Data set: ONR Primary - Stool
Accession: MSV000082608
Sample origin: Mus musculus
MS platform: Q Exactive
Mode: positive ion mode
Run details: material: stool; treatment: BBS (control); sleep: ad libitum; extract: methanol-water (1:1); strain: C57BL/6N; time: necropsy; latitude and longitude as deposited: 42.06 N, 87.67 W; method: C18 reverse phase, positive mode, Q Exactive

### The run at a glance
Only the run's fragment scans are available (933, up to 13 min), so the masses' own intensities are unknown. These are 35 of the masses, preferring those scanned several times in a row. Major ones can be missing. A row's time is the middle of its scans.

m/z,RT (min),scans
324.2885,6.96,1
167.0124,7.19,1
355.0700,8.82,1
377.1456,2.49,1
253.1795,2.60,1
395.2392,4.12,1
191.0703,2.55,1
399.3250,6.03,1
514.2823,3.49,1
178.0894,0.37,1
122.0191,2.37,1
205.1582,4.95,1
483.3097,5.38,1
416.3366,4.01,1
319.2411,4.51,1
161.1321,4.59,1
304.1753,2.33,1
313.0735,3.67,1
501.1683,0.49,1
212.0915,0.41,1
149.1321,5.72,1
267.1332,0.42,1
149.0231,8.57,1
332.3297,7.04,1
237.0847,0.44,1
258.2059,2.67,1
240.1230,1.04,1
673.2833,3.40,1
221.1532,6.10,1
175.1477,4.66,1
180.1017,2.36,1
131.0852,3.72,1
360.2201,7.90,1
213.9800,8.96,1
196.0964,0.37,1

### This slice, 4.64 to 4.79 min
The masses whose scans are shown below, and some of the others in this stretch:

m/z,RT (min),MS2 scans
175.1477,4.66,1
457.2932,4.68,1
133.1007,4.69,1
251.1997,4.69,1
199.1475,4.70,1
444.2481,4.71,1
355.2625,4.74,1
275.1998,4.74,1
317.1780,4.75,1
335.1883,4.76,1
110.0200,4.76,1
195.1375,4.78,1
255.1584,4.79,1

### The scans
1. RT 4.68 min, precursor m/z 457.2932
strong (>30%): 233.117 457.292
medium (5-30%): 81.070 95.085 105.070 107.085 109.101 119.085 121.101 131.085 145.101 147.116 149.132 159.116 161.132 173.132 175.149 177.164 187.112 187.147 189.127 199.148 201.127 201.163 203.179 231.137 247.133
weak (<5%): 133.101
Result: C28H41O5+; most likely C28H40O5 as [M+H]+. No structure assigned. Estimated probability 0.81.
Peaks: 81.070 C6H9+; 95.085 C7H11+; 105.070 C8H9+; 107.085 C8H11+; 109.101 C8H13+; 119.085 C9H11+; 121.101 C9H13+; 131.085 C10H11+; 133.101 C10H13+; 145.101 C11H13+; 147.116 C11H15+; 149.132 C11H17+; 159.116 C12H15+; 161.132 C12H17+; 173.132 C13H17+; 175.149 C13H19+; 177.164 C13H21+; 187.112 C13H15O+; 187.147 C14H19+; 189.127 C13H17O+; 199.148 C15H19+; 201.127 C14H17O+; 201.163 C15H21+; 203.179 C15H23+; 231.137 C15H19O2+; 233.117 C14H17O3+; 247.133 C15H19O3+; 457.292 C28H41O5+ (precursor)

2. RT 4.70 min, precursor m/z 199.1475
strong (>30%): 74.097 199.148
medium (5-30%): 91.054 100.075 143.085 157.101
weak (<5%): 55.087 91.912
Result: Composition C15H19+; not identified further.

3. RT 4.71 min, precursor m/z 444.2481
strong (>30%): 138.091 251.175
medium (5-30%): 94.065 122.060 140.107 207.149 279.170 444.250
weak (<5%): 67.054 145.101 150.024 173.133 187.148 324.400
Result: Formula candidates: C24H34N3O5+, score 0.65. The first would be C24H33N3O5 as [M+H]+. If C24H34N3O5+: assigned ions: 279.170 C15H23N2O3+, 251.175 C14H23N2O2+, 207.149 C12H19N2O+, 173.133 C13H17+, 140.107 C8H14NO+, 138.091 C8H12NO+, 122.060 C7H8NO+, 94.065 C6H8N+, 67.054 C5H7+.

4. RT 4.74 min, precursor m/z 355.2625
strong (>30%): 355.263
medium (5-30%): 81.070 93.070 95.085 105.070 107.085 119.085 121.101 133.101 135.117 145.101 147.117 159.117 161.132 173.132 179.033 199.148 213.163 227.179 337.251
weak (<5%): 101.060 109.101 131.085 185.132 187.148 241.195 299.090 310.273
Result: Composition C24H35O2+; not identified further. Estimated probability 0.94.
Peaks: 81.070 C6H9+; 93.070 C7H9+; 95.085 C7H11+; 101.060 C5H9O2+; 105.070 C8H9+; 107.085 C8H11+; 109.101 C8H13+; 119.085 C9H11+; 121.101 C9H13+; 131.085 C10H11+; 133.101 C10H13+; 135.117 C10H15+; 145.101 C11H13+; 147.117 C11H15+; 159.117 C12H15+; 161.132 C12H17+; 173.132 C13H17+; 185.132 C14H17+; 187.148 C14H19+; 199.148 C15H19+; 213.163 C16H21+; 227.179 C17H23+; 241.195 C18H25+; 337.251 C24H33O+; 355.263 C24H35O2+ (precursor)

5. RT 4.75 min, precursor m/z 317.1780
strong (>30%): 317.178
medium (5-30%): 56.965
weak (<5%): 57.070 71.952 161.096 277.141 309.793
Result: Tentative composition C19H26ClN2+. Another ion of the same compound would help confirm this.

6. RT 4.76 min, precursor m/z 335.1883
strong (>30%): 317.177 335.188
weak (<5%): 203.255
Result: Tentative composition C19H28ClN2O+. A better scan would help confirm this. Estimated probability 0.82.
Peaks: 317.177 C19H26ClN2+; 335.188 C19H28ClN2O+ (precursor)

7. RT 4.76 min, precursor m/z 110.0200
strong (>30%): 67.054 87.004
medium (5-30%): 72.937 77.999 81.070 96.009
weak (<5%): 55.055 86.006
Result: Not annotated.

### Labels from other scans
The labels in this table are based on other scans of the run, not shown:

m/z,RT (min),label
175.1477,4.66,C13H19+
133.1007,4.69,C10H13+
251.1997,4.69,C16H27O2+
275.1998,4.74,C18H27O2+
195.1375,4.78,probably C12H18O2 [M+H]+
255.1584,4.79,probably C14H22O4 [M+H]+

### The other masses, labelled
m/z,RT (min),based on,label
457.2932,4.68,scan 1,probably C28H40O5 [M+H]+
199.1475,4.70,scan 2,probably C15H19+
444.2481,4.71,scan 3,unknown
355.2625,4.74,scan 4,C24H35O2+
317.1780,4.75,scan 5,tentatively C19H26ClN2+
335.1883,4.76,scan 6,tentatively C19H28ClN2O+
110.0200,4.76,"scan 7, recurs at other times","unknown (perhaps background, or a peak's tail)"